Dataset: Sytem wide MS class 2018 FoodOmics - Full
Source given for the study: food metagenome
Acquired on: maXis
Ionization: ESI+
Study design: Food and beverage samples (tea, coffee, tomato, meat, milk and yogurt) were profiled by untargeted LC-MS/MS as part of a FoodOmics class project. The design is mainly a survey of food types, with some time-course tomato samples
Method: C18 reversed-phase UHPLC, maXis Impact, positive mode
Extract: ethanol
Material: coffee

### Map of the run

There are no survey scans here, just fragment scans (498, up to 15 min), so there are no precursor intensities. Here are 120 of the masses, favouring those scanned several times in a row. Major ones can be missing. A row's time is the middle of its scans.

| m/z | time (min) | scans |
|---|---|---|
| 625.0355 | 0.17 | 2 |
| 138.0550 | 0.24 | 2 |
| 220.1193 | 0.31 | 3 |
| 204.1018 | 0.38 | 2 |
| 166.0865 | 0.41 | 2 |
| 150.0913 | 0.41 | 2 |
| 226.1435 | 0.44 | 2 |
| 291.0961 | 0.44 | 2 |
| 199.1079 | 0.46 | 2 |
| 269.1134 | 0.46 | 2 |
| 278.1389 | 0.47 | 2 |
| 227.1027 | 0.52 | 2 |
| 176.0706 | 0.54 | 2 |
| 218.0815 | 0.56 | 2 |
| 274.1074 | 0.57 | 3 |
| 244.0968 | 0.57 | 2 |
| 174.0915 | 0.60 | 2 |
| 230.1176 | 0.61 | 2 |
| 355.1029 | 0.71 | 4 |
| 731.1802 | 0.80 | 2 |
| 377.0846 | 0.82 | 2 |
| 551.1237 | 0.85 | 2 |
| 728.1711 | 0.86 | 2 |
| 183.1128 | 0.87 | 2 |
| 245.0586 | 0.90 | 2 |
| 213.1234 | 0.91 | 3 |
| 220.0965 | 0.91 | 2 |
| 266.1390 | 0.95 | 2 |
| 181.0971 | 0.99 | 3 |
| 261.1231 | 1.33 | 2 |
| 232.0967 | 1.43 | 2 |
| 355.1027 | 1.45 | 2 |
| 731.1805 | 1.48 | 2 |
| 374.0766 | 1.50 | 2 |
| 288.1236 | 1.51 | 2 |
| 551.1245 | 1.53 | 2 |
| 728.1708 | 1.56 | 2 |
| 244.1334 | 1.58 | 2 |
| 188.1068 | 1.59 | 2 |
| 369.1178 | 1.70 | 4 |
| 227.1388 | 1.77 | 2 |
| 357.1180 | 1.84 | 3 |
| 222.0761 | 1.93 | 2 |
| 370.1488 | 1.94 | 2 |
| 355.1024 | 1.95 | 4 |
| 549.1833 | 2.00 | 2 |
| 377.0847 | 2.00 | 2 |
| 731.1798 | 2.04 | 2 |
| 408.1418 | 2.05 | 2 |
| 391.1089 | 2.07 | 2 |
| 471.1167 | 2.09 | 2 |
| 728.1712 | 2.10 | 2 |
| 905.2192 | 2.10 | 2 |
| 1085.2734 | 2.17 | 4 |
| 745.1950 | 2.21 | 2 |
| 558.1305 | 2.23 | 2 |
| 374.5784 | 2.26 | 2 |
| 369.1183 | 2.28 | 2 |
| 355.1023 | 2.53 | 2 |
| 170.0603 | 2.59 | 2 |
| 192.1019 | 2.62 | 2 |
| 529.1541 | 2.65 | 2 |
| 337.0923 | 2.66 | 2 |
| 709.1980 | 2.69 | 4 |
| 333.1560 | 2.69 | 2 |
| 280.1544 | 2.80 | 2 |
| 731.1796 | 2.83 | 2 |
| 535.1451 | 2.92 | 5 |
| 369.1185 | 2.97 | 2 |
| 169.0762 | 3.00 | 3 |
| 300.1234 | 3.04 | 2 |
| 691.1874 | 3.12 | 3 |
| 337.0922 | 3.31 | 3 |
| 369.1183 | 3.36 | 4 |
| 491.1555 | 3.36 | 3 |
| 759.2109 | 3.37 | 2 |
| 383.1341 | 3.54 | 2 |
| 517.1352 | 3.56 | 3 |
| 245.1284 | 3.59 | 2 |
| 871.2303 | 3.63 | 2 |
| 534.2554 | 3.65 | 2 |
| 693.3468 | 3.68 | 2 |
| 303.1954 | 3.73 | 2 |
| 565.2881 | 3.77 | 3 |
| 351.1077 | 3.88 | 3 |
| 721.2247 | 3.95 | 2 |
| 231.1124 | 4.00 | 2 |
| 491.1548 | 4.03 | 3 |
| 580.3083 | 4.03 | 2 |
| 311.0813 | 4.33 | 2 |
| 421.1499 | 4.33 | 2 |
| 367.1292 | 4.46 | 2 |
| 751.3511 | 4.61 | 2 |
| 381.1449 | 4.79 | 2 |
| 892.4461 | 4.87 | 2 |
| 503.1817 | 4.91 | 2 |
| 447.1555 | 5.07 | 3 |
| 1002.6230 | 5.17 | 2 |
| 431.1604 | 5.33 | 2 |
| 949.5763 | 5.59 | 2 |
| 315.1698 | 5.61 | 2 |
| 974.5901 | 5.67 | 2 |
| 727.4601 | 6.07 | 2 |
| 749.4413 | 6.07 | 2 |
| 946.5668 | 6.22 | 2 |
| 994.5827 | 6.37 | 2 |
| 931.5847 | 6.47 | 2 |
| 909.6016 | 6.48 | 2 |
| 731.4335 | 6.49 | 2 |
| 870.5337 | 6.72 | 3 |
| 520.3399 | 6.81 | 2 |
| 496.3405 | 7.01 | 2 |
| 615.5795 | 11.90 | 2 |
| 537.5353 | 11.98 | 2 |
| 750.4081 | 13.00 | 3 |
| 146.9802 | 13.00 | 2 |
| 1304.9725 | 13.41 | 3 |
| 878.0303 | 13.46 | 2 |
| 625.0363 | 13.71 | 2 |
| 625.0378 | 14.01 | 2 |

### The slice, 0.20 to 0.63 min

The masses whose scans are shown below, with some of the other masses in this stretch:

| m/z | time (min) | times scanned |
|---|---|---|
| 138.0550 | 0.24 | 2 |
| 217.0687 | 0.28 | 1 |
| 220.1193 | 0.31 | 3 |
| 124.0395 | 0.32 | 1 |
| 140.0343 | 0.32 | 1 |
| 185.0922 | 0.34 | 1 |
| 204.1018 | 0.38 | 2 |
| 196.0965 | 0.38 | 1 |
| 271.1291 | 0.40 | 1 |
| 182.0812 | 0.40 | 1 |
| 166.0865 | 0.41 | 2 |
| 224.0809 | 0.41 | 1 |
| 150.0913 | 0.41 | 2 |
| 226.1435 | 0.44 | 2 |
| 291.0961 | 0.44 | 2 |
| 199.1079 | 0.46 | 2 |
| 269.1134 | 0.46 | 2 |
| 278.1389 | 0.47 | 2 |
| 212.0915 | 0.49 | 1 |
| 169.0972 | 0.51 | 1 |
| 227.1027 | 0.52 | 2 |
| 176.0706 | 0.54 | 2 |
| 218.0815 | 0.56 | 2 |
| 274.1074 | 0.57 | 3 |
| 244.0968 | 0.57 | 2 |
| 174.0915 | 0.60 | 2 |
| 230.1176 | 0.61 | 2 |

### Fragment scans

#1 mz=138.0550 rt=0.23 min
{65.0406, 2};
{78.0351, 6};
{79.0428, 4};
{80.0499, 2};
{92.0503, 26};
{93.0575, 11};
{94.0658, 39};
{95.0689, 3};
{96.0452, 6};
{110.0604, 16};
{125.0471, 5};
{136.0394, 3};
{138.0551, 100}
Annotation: Ion formula C7H8NO2+; adduct and structure open. Confidence 1.00. Class: Pyridines and derivatives.
Fragment ions:
138.0551: C7H8NO2+ (precursor)
125.0471: C6H7NO2+•
110.0604: C6H8NO+
96.0452: C5H6NO+
94.0658: C6H8N+
93.0575: C6H7N+•
92.0503: C6H6N+
80.0499: C5H6N+

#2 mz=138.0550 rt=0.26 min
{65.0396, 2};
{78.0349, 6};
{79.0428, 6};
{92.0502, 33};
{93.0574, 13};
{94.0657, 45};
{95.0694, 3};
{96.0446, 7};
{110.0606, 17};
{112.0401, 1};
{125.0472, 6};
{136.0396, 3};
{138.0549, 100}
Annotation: Ion formula C7H8NO2+; adduct and structure open. Confidence 1.00. Class: Pyridines and derivatives.
Fragment ions:
138.0549: C7H8NO2+ (precursor)
125.0472: C6H7NO2+•
110.0606: C6H8NO+
96.0446: C5H6NO+
94.0657: C6H8N+
93.0574: C6H7N+•
92.0502: C6H6N+

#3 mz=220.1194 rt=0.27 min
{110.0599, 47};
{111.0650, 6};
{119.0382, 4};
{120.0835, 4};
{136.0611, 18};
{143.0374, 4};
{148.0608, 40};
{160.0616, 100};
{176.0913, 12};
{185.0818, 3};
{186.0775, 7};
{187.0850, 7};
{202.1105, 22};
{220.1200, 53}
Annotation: [M+H]+ of C10H13N5O; best candidate, uncertain: Zeatin, CC(=CCNc1nc[nH]c2ncnc1-2)CO. Confidence 0.69. Class: Imidazopyrimidines.
Fragment ions:
220.1200: C10H14N5O+ (precursor)
186.0775: C9H8N5+
160.0616: C7H6N5+
136.0611: C5H6N5+
110.0599: C6H8NO+
Ranked candidates for C10H13N5O [M+H]+:
Zeatin, CC(=CCNc1nc[nH]c2ncnc1-2)CO, p=0.69
CC1(C)OC1CNc1ncnc2nc[nH]c12 (in silico), p=0.03
not listed, p=0.28

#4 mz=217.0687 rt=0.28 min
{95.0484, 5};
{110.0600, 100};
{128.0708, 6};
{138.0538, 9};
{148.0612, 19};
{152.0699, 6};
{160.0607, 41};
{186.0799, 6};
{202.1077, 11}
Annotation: Fragments with one fitting formula: 160.0607 C6H10NO4+, 110.0600 C6H8NO+.

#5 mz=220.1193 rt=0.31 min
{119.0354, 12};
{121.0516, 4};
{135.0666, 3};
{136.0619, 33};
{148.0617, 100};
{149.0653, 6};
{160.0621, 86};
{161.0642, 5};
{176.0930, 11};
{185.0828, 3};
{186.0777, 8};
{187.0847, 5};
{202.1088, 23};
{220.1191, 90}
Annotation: Ion formula C10H14N5O+; adduct and structure open. Confidence 1.00.
Fragment ions:
220.1191: C10H14N5O+ (precursor)
202.1088: C10H12N5+
186.0777: C9H8N5+
176.0930: C8H10N5+
160.0621: C7H6N5+
148.0617: C6H6N5+
136.0619: C5H6N5+
119.0354: C5H3N4+

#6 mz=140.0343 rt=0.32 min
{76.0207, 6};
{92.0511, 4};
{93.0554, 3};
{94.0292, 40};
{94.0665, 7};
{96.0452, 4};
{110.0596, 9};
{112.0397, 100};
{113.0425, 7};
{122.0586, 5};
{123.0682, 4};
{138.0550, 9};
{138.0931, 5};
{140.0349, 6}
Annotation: Ion C6H6NO3+, likely [M+H]+ of C6H5NO3; structure open. Confidence 0.99.
Fragment ions:
140.0349: C6H6NO3+ (precursor)
112.0397: C5H6NO2+
96.0452: C5H6NO+
94.0292: C5H4NO+

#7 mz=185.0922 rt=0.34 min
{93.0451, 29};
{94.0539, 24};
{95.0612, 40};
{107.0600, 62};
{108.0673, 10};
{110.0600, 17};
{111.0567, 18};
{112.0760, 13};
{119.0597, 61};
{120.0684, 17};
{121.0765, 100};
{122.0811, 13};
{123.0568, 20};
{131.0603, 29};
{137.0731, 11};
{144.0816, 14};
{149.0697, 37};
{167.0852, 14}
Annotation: Ion C8H13N2O3+, likely [M+H]+ of C8H12N2O3; structure open. Confidence 0.99.
Fragment ions:
131.0603: C8H7N2+
121.0765: C7H9N2+
120.0684: C7H8N2+•
119.0597: C7H7N2+
112.0760: C6H10NO+
110.0600: C6H8NO+
108.0673: C6H8N2+•
107.0600: C6H7N2+
95.0612: C5H7N2+
93.0451: C5H5N2+
Ranked candidates for C8H12N2O3 [M+H]+:
4-pyrazin-2-ylbutane-1,2,3-triol, OCC(O)C(O)Cc1cnccn1, p=0.49
3-[3-(hydroxymethyl)pyrazin-2-yl]propane-1,2-diol, OCc1nccnc1CC(O)CO, p=0.04
not listed, p=0.47

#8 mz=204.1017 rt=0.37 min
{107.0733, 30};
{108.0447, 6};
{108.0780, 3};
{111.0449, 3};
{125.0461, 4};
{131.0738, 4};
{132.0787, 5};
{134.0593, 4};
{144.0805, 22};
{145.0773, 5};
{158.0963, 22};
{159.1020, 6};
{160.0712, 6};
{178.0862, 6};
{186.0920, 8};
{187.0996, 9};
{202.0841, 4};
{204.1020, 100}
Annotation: Ion formula C12H14NO2+; adduct and structure open. Confidence 0.99.
Fragment ions:
204.1020: C12H14NO2+ (precursor)
187.0996: C12H13NO+•
186.0920: C12H12NO+
178.0862: C10H12NO2+
158.0963: C11H12N+
144.0805: C10H10N+
134.0593: C8H8NO+
131.0738: C9H9N+•
111.0449: C6H7O2+
108.0447: C6H6NO+
107.0733: C7H9N+•
Ranked candidates for C12H13NO2 [M+H]+:
Cc1ccc(Cc2ccc(CO)o2)cn1 (in silico), p=0.11
not listed, p=0.89

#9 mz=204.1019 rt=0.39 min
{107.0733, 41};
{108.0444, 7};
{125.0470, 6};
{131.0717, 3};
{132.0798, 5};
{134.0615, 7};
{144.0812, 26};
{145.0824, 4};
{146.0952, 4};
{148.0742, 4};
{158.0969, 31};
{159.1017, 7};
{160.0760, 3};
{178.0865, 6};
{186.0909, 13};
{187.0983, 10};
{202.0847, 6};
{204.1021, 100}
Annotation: Ion formula C12H14NO2+; adduct and structure open. Confidence 0.99.
Fragment ions:
204.1021: C12H14NO2+ (precursor)
186.0909: C12H12NO+
178.0865: C10H12NO2+
160.0760: C10H10NO+
158.0969: C11H12N+
144.0812: C10H10N+
125.0470: C6H7NO2+•
108.0444: C6H6NO+
107.0733: C7H9N+•
Ranked candidates for C12H13NO2 [M+H]+:
Cc1ccc(Cc2ccc(CO)o2)cn1 (in silico), p=0.11
not listed, p=0.89

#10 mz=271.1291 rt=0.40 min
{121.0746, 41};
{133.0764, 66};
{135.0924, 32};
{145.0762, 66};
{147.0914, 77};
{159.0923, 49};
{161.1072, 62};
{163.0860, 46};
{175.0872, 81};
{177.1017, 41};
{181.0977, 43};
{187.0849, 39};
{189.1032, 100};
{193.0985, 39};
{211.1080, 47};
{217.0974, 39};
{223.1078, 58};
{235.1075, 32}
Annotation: Ion C12H19N2O5+, likely [M+H]+ of C12H18N2O5; structure open. Confidence 0.91.
Fragment ions:
235.1075: C12H15N2O3+
223.1078: C11H15N2O3+
217.0974: C12H13N2O2+
211.1080: C10H15N2O3+
189.1032: C11H13N2O+
181.0977: C9H13N2O2+
177.1017: C10H13N2O+
175.0872: C10H11N2O+
163.0860: C9H11N2O+
161.1072: C10H13N2+
159.0923: C10H11N2+
147.0914: C9H11N2+
145.0762: C9H9N2+
135.0924: C8H11N2+
133.0764: C8H9N2+
Ranked candidates:
OCC(O)C=Cc1cnc(CC(O)C(O)CO)cn1 as [M+H]+, p=0.43
4-[6-(2,3,4-trihydroxybutyl)pyrazin-2-yl]butane-1,2,3-triol, OCC(O)C(O)Cc1cncc(CC(O)C(O)CO)n1 as [M+H-H2O]+, p=0.06
not listed, p=0.51

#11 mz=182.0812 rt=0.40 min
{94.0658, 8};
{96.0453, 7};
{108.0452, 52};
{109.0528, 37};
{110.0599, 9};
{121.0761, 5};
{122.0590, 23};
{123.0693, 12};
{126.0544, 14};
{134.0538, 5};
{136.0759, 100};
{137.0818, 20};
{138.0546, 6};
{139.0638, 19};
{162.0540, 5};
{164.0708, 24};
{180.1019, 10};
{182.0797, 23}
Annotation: Ion C9H12NO3+, likely [M+H]+ of C9H11NO3; structure open. Confidence 0.93.
Fragment ions:
182.0797: C9H12NO3+ (precursor)
164.0708: C9H10NO2+
139.0638: C7H9NO2+•
138.0546: C7H8NO2+
136.0759: C8H10NO+
126.0544: C6H8NO2+
110.0599: C6H8NO+
109.0528: C6H7NO+•
108.0452: C6H6NO+
96.0453: C5H6NO+
94.0658: C6H8N+

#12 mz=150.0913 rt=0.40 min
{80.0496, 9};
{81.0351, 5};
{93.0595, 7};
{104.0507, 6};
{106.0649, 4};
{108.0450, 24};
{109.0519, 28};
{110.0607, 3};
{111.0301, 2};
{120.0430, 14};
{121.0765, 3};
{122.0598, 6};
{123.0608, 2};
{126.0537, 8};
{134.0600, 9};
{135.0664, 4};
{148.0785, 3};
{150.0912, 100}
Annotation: Ion formula C9H12NO+; adduct and structure open. Confidence 0.99.
Fragment ions:
150.0912: C9H12NO+ (precursor)
134.0600: C8H8NO+
122.0598: C7H8NO+
110.0607: C6H8NO+
109.0519: C6H7NO+•
108.0450: C6H6NO+
106.0649: C7H8N+
80.0496: C5H6N+

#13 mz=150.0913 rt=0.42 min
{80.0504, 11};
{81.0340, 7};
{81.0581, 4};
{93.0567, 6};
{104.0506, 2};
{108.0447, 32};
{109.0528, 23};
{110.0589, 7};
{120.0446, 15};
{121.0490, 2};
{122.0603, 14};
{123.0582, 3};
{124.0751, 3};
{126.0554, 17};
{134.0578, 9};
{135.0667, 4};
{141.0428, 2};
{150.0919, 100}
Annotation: Ion formula C9H12NO+; adduct and structure open. Confidence 0.99.
Fragment ions:
150.0919: C9H12NO+ (precursor)
124.0751: C7H10NO+
122.0603: C7H8NO+
120.0446: C7H6NO+
109.0528: C6H7NO+•
108.0447: C6H6NO+
93.0567: C6H7N+•
81.0340: C5H5O+
80.0504: C5H6N+

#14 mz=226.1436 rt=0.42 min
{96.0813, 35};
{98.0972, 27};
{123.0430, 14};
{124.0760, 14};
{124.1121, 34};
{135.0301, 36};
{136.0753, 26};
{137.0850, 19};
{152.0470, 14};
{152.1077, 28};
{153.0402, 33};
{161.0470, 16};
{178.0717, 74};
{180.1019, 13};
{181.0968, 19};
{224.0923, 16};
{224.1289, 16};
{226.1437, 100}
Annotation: Ion formula C12H20NO3+; adduct and structure open. This scan alone may not settle the call.

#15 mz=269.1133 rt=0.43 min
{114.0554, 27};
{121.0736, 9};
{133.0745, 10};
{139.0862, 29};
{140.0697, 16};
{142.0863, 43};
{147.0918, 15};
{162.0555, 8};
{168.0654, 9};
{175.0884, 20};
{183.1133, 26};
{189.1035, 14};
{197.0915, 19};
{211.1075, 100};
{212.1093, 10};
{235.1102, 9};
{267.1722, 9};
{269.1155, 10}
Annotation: Best ion formula, uncertain: C12H17N2O5+. Confidence 0.69.
Fragment ions:
269.1155: C12H17N2O5+ (precursor)
211.1075: C10H15N2O3+
197.0915: C9H13N2O3+
183.1133: C9H15N2O2+
168.0654: C8H10NO3+
162.0555: C9H8NO2+
147.0918: C9H11N2+
142.0863: C7H12NO2+
139.0862: C7H11N2O+
114.0554: C5H8NO2+

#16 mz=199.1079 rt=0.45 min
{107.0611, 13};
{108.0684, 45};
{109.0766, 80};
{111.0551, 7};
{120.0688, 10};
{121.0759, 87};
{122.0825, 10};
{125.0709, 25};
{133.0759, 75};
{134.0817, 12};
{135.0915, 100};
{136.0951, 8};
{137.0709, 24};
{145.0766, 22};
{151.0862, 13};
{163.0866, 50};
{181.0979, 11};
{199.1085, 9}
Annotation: Ion C9H15N2O3+, likely [M+H]+ of C9H14N2O3; structure open. Confidence 1.00. Class: Diazines.
Fragment ions:
199.1085: C9H15N2O3+ (precursor)
181.0979: C9H13N2O2+
163.0866: C9H11N2O+
151.0862: C8H11N2O+
145.0766: C9H9N2+
137.0709: C7H9N2O+
135.0915: C8H11N2+
133.0759: C8H9N2+
125.0709: C6H9N2O+
121.0759: C7H9N2+
120.0688: C7H8N2+•
111.0551: C5H7N2O+
109.0766: C6H9N2+
108.0684: C6H8N2+•
107.0611: C6H7N2+
Ranked candidates for C9H14N2O3 [M+H]+:
2-Methyl-3-(2',3',4'-trihydroxybutyl)pyrazine, Cc1nccnc1CC(O)C(O)CO, p=0.36
4-(6-methylpyrazin-2-yl)butane-1,2,3-triol, Cc1cncc(CC(O)C(O)CO)n1, p=0.17
not listed, p=0.47

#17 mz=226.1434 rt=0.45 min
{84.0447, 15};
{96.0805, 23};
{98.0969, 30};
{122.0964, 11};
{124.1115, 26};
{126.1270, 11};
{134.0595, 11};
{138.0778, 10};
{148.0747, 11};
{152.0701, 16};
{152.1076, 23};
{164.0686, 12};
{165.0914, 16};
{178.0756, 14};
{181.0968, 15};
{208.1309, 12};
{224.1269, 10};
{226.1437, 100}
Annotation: Ion formula C12H20NO3+; adduct and structure open. Confidence 0.97.
Fragment ions:
226.1437: C12H20NO3+ (precursor)
165.0914: C10H13O2+
152.1076: C9H14NO+
152.0701: C8H10NO2+
126.1270: C8H16N+
124.1115: C8H14N+
122.0964: C8H12N+
98.0969: C6H12N+
96.0805: C6H10N+
84.0447: C4H6NO+

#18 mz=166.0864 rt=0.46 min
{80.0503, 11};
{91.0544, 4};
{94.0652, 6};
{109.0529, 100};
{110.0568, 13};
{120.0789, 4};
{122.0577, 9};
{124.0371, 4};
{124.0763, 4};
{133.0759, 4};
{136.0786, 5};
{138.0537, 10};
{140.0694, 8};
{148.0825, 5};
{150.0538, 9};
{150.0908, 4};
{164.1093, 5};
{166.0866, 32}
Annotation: Ion C9H12NO2+, likely [M+H]+ of C9H11NO2; structure open. This scan alone may not settle the call. Confidence 0.72.
Fragment ions:
166.0866: C9H12NO2+ (precursor)
124.0763: C7H10NO+
109.0529: C6H7NO+•
94.0652: C6H8N+
80.0503: C5H6N+

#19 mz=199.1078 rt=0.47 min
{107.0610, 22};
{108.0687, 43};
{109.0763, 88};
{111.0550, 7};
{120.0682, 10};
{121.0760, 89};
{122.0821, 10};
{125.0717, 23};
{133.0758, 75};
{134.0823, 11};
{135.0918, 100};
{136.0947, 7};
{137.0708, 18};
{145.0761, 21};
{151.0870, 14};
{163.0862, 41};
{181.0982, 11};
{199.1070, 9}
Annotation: Ion C9H15N2O3+, likely [M+H]+ of C9H14N2O3; structure open. Confidence 1.00. Class: Diazines.
Fragment ions:
199.1070: C9H15N2O3+ (precursor)
181.0982: C9H13N2O2+
163.0862: C9H11N2O+
151.0870: C8H11N2O+
145.0761: C9H9N2+
137.0708: C7H9N2O+
135.0918: C8H11N2+
133.0758: C8H9N2+
125.0717: C6H9N2O+
121.0760: C7H9N2+
111.0550: C5H7N2O+
109.0763: C6H9N2+
108.0687: C6H8N2+•
107.0610: C6H7N2+
Ranked candidates for C9H14N2O3 [M+H]+:
2-Methyl-3-(2',3',4'-trihydroxybutyl)pyrazine, Cc1nccnc1CC(O)C(O)CO, p=0.36
4-(6-methylpyrazin-2-yl)butane-1,2,3-triol, Cc1cncc(CC(O)C(O)CO)n1, p=0.17
not listed, p=0.47

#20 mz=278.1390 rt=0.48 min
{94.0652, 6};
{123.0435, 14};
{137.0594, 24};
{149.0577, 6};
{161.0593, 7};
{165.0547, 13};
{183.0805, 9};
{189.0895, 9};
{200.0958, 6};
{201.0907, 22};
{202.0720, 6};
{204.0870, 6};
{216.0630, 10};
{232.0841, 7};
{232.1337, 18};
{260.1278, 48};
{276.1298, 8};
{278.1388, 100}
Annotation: Ion C15H20NO4+, likely [M+H]+ of C15H19NO4; structure open. Confidence 0.76.
Fragment ions:
278.1388: C15H20NO4+ (precursor)
260.1278: C15H18NO3+
232.1337: C14H18NO2+
201.0907: C13H13O2+
183.0805: C13H11O+
165.0547: C9H9O3+
161.0593: C10H9O2+
137.0594: C8H9O2+
123.0435: C7H7O2+
94.0652: C6H8N+

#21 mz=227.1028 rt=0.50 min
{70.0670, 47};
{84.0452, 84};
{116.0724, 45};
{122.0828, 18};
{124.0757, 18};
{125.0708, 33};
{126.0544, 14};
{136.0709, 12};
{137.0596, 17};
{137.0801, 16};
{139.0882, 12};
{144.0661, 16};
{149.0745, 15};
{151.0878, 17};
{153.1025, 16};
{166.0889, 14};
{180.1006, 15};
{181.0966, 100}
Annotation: Best ion formula, uncertain: C10H15N2O4+. This spectrum alone may not be enough to confirm it. Confidence 0.77.
Fragment ions:
181.0966: C9H13N2O2+
153.1025: C8H13N2O+
144.0661: C6H10NO3+
137.0596: C8H9O2+
126.0544: C6H8NO2+
125.0708: C6H9N2O+
124.0757: C7H10NO+
84.0452: C4H6NO+

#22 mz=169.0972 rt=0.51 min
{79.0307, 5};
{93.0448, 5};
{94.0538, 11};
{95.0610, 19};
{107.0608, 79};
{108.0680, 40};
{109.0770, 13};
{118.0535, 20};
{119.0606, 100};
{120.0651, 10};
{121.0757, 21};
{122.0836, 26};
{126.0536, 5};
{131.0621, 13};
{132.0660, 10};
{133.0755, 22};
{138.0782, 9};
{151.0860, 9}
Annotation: Ion C8H13N2O2+, likely [M+H]+ of C8H12N2O2; structure open. Confidence 0.98. Class: Diazines.
Fragment ions:
151.0860: C8H11N2O+
133.0755: C8H9N2+
122.0836: C7H10N2+•
121.0757: C7H9N2+
119.0606: C7H7N2+
118.0535: C7H6N2+•
109.0770: C6H9N2+
108.0680: C6H8N2+•
107.0608: C6H7N2+
95.0610: C5H7N2+
93.0448: C5H5N2+
Ranked candidates for C8H12N2O2 [M+H]+:
2-[3-(2-hydroxyethyl)pyrazin-2-yl]ethanol, OCCc1nccnc1CCO, p=0.32
not listed, p=0.68

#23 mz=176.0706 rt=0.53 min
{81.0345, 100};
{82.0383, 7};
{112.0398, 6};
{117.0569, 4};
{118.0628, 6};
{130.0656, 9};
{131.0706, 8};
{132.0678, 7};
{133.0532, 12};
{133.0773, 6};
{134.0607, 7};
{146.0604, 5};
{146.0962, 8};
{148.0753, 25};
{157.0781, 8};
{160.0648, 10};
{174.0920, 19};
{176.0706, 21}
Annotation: Best ion formula, uncertain: C10H10NO2+. Confidence 0.65.
Fragment ions:
176.0706: C10H10NO2+ (precursor)
148.0753: C9H10NO+
146.0604: C9H8NO+
134.0607: C8H8NO+
133.0532: C8H7NO+•
130.0656: C9H8N+
112.0398: C5H6NO2+
81.0345: C5H5O+

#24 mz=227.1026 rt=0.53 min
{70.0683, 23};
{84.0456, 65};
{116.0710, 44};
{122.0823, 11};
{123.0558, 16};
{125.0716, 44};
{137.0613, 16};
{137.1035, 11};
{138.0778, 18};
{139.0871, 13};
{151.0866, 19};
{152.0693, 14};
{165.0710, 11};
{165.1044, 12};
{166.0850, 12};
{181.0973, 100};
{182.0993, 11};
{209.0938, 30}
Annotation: Best ion formula, uncertain: C10H15N2O4+. This spectrum alone may not be enough to confirm it.

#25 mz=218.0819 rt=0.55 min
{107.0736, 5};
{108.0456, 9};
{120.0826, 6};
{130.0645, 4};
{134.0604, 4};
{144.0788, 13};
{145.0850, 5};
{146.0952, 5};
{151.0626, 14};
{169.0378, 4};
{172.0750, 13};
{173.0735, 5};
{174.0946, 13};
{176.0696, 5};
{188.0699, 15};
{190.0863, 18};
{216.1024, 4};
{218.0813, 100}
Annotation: Ion C12H12NO3+, likely [M+H]+ of C12H11NO3; structure open.

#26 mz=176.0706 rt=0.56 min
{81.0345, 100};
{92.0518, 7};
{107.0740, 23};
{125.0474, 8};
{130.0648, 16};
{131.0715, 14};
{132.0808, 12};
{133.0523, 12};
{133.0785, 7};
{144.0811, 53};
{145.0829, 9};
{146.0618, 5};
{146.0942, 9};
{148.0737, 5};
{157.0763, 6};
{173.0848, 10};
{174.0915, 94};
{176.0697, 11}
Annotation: Ion formula C10H10NO2+; adduct and structure open. May be an in-source fragment. Confidence 0.97.
Fragment ions:
176.0697: C10H10NO2+ (precursor)
133.0523: C8H7NO+•
132.0808: C9H10N+
130.0648: C9H8N+
107.0740: C7H9N+•
81.0345: C5H5O+

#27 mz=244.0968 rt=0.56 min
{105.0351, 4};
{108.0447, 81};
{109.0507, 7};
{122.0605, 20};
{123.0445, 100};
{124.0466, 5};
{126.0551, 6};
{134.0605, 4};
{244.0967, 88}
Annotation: Ion C14H14NO3+, likely [M+H]+ of C14H13NO3; structure open. Confidence 0.82.
Fragment ions:
244.0967: C14H14NO3+ (precursor)
126.0551: C6H8NO2+
123.0445: C7H7O2+
122.0605: C7H8NO+
108.0447: C6H6NO+

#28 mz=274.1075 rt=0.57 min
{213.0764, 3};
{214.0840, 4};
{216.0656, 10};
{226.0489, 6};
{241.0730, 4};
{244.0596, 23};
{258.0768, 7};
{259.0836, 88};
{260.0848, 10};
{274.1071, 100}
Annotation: Ion C15H16NO4+, likely [M+H]+ of C15H15NO4; structure open. Confidence 0.97.
Fragment ions:
274.1071: C15H16NO4+ (precursor)
259.0836: C14H13NO4+•
258.0768: C14H12NO4+
216.0656: C12H10NO3+

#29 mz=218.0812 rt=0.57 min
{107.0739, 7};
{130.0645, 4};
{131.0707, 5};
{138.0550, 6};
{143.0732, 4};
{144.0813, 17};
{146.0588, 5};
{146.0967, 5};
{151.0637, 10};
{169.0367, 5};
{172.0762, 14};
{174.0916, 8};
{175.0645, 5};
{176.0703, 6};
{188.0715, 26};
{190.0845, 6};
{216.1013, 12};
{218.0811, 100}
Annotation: Ion C12H12NO3+, likely [M+H]+ of C12H11NO3; structure open. Confidence 0.80.
Fragment ions:
218.0811: C12H12NO3+ (precursor)
188.0715: C11H10NO2+
176.0703: C10H10NO2+
174.0916: C11H12NO+
172.0762: C11H10NO+
151.0637: C8H9NO2+•
146.0967: C10H12N+
144.0813: C10H10N+
143.0732: C10H9N+•
138.0550: C7H8NO2+
130.0645: C9H8N+
107.0739: C7H9N+•

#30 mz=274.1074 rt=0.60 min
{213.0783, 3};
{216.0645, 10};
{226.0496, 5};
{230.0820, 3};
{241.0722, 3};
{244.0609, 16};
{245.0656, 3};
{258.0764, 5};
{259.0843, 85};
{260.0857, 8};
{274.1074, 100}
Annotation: Ion C15H16NO4+, likely [M+H]+ of C15H15NO4; structure open. Confidence 0.99.
Fragment ions:
274.1074: C15H16NO4+ (precursor)
259.0843: C14H13NO4+•
258.0764: C14H12NO4+
244.0609: C13H10NO4+
226.0496: C13H8NO3+

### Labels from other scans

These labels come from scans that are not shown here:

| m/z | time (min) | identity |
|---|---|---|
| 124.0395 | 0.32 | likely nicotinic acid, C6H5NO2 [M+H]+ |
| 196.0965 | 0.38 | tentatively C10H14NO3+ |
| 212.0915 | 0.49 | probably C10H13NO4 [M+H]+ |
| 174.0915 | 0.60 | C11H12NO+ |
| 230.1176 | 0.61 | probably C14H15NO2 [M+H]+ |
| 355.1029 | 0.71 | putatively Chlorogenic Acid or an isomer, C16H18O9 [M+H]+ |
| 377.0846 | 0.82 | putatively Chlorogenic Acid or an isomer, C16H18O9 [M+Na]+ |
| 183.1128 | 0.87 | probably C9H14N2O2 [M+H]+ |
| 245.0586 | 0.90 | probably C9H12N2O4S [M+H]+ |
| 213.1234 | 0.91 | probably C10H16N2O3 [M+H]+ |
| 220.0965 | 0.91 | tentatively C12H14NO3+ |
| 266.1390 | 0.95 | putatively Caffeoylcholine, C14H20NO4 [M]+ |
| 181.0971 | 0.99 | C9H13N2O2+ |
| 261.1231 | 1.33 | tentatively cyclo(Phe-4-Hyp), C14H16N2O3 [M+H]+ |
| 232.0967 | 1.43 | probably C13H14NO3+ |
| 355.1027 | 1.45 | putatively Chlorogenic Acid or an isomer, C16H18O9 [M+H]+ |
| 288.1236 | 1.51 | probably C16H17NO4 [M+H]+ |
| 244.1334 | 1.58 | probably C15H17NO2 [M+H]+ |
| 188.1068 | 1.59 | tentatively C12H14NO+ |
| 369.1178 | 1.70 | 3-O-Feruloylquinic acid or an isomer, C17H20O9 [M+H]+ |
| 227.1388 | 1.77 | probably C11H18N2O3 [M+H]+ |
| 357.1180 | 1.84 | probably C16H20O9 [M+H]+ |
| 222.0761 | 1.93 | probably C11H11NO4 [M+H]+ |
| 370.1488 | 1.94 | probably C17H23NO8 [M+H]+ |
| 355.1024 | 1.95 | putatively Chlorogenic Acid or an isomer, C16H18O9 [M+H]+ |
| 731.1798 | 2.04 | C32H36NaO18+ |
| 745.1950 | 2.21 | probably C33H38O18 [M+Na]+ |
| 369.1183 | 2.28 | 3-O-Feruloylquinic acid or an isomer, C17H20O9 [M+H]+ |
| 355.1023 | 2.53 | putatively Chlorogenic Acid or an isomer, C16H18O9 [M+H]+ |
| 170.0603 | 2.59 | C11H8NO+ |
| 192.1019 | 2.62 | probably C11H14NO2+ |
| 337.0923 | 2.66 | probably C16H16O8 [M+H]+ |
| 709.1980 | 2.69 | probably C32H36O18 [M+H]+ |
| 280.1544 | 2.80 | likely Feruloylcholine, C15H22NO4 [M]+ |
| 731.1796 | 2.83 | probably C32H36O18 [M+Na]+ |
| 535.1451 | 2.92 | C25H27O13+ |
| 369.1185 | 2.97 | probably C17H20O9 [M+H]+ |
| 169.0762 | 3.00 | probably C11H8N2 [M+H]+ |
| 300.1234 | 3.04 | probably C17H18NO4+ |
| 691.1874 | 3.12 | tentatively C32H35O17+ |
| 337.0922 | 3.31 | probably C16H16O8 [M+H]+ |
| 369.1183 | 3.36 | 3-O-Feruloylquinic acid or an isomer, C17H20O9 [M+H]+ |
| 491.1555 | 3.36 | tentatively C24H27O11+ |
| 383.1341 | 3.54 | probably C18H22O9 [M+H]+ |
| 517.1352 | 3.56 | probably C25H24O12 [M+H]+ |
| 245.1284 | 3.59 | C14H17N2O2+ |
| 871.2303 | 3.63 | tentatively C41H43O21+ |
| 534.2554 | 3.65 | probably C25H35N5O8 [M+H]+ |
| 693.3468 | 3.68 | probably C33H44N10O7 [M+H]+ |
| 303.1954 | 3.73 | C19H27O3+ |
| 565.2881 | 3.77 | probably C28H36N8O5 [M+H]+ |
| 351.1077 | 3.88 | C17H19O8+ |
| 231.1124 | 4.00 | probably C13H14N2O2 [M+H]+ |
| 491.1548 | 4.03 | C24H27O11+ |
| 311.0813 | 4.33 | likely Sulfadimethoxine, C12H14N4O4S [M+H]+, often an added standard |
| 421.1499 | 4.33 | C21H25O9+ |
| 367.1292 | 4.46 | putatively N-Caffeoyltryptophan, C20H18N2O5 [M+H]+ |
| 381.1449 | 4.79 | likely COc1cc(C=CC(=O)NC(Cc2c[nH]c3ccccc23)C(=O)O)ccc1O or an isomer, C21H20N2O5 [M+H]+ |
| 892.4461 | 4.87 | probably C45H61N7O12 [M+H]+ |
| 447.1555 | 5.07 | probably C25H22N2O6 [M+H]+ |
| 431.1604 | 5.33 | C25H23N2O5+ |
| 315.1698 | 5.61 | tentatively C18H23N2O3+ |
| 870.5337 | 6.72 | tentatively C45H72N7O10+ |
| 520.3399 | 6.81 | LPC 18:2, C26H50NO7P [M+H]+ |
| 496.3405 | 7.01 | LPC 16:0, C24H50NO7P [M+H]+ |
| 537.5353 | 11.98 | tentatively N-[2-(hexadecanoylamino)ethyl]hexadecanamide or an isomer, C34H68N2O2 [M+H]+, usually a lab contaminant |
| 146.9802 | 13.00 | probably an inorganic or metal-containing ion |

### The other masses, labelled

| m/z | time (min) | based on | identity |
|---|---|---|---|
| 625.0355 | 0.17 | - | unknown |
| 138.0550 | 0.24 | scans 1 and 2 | C7H8NO2+ |
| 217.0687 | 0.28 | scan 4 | unknown |
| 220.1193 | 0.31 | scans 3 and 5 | tentatively Zeatin, C10H13N5O [M+H]+ |
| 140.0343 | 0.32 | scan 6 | probably C6H5NO3 [M+H]+ |
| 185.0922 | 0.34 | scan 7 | probably C8H12N2O3 [M+H]+ |
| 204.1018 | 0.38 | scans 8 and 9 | C12H14NO2+ |
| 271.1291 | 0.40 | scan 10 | probably C12H18N2O5 [M+H]+ |
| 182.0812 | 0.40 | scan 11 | probably C9H11NO3 [M+H]+ |
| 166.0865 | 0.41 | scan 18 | probably C9H11NO2 [M+H]+ |
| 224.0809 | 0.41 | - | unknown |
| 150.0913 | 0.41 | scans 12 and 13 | C9H12NO+ |
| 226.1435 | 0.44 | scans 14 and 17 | probably C12H20NO3+ |
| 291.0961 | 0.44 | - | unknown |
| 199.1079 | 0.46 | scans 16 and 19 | probably C9H14N2O3 [M+H]+ |
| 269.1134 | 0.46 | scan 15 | tentatively C12H17N2O5+ |
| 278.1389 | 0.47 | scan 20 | probably C15H19NO4 [M+H]+ |
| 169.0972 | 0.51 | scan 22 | probably C8H12N2O2 [M+H]+ |
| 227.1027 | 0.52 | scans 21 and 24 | tentatively C10H15N2O4+ |
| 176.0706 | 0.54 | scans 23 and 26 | tentatively C10H10NO2+ |
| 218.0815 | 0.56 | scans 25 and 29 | probably C12H11NO3 [M+H]+ |
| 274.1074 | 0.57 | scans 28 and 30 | probably C15H15NO4 [M+H]+ |
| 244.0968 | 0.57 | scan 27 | probably C14H13NO3 [M+H]+ |
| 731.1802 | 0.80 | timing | probably [2M+Na]+ of the molecule that gives 377.0846 (putatively Chlorogenic Acid or an isomer) |
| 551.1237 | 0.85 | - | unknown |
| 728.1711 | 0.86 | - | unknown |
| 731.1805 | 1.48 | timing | probably [2M+Na]+ of the molecule that gives 355.1027 (putatively Chlorogenic Acid or an isomer) |
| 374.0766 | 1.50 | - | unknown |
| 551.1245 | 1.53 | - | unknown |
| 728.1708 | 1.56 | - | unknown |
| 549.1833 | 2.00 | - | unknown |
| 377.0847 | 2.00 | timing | probably [M+Na]+ of the molecule that gives 355.1024 (putatively Chlorogenic Acid or an isomer) |
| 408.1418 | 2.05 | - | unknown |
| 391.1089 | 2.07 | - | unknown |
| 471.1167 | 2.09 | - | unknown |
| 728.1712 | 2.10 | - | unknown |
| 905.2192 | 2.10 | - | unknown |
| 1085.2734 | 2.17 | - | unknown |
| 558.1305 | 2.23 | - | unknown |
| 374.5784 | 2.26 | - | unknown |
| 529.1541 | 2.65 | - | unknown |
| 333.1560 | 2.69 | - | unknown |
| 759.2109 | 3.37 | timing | probably [2M+Na]+ of the molecule that gives 369.1183 (3-O-Feruloylquinic acid or an isomer) |
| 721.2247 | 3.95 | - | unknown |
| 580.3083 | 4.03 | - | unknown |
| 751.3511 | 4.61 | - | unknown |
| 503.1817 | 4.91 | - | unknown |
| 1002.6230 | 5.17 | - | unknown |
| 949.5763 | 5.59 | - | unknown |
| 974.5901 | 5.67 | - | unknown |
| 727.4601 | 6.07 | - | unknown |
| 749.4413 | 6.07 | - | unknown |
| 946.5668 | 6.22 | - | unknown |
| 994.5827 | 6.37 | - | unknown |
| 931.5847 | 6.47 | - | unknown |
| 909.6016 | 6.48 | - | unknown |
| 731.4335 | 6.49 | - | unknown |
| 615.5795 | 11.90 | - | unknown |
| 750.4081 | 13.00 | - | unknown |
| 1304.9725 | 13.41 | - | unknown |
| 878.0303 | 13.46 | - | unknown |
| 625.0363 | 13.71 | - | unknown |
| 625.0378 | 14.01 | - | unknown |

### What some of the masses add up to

- At 0.82 min, 2 masses probably come from one molecule, putatively Chlorogenic Acid or an isomer (C16H18O9): 377.0846 [M+Na]+ and 731.1802 [2M+Na]+.
- At 1.45 min, 2 masses probably come from one molecule, putatively Chlorogenic Acid or an isomer (C16H18O9): 355.1027 [M+H]+ and 731.1805 [2M+Na]+.
- At 1.95 min, 2 masses probably come from one molecule, putatively Chlorogenic Acid or an isomer (C16H18O9): 355.1024 [M+H]+ and 377.0847 [M+Na]+.
- At 3.36 min, 2 masses probably come from one molecule, 3-O-Feruloylquinic acid or an isomer (C17H20O9): 369.1183 [M+H]+ and 759.2109 [2M+Na]+.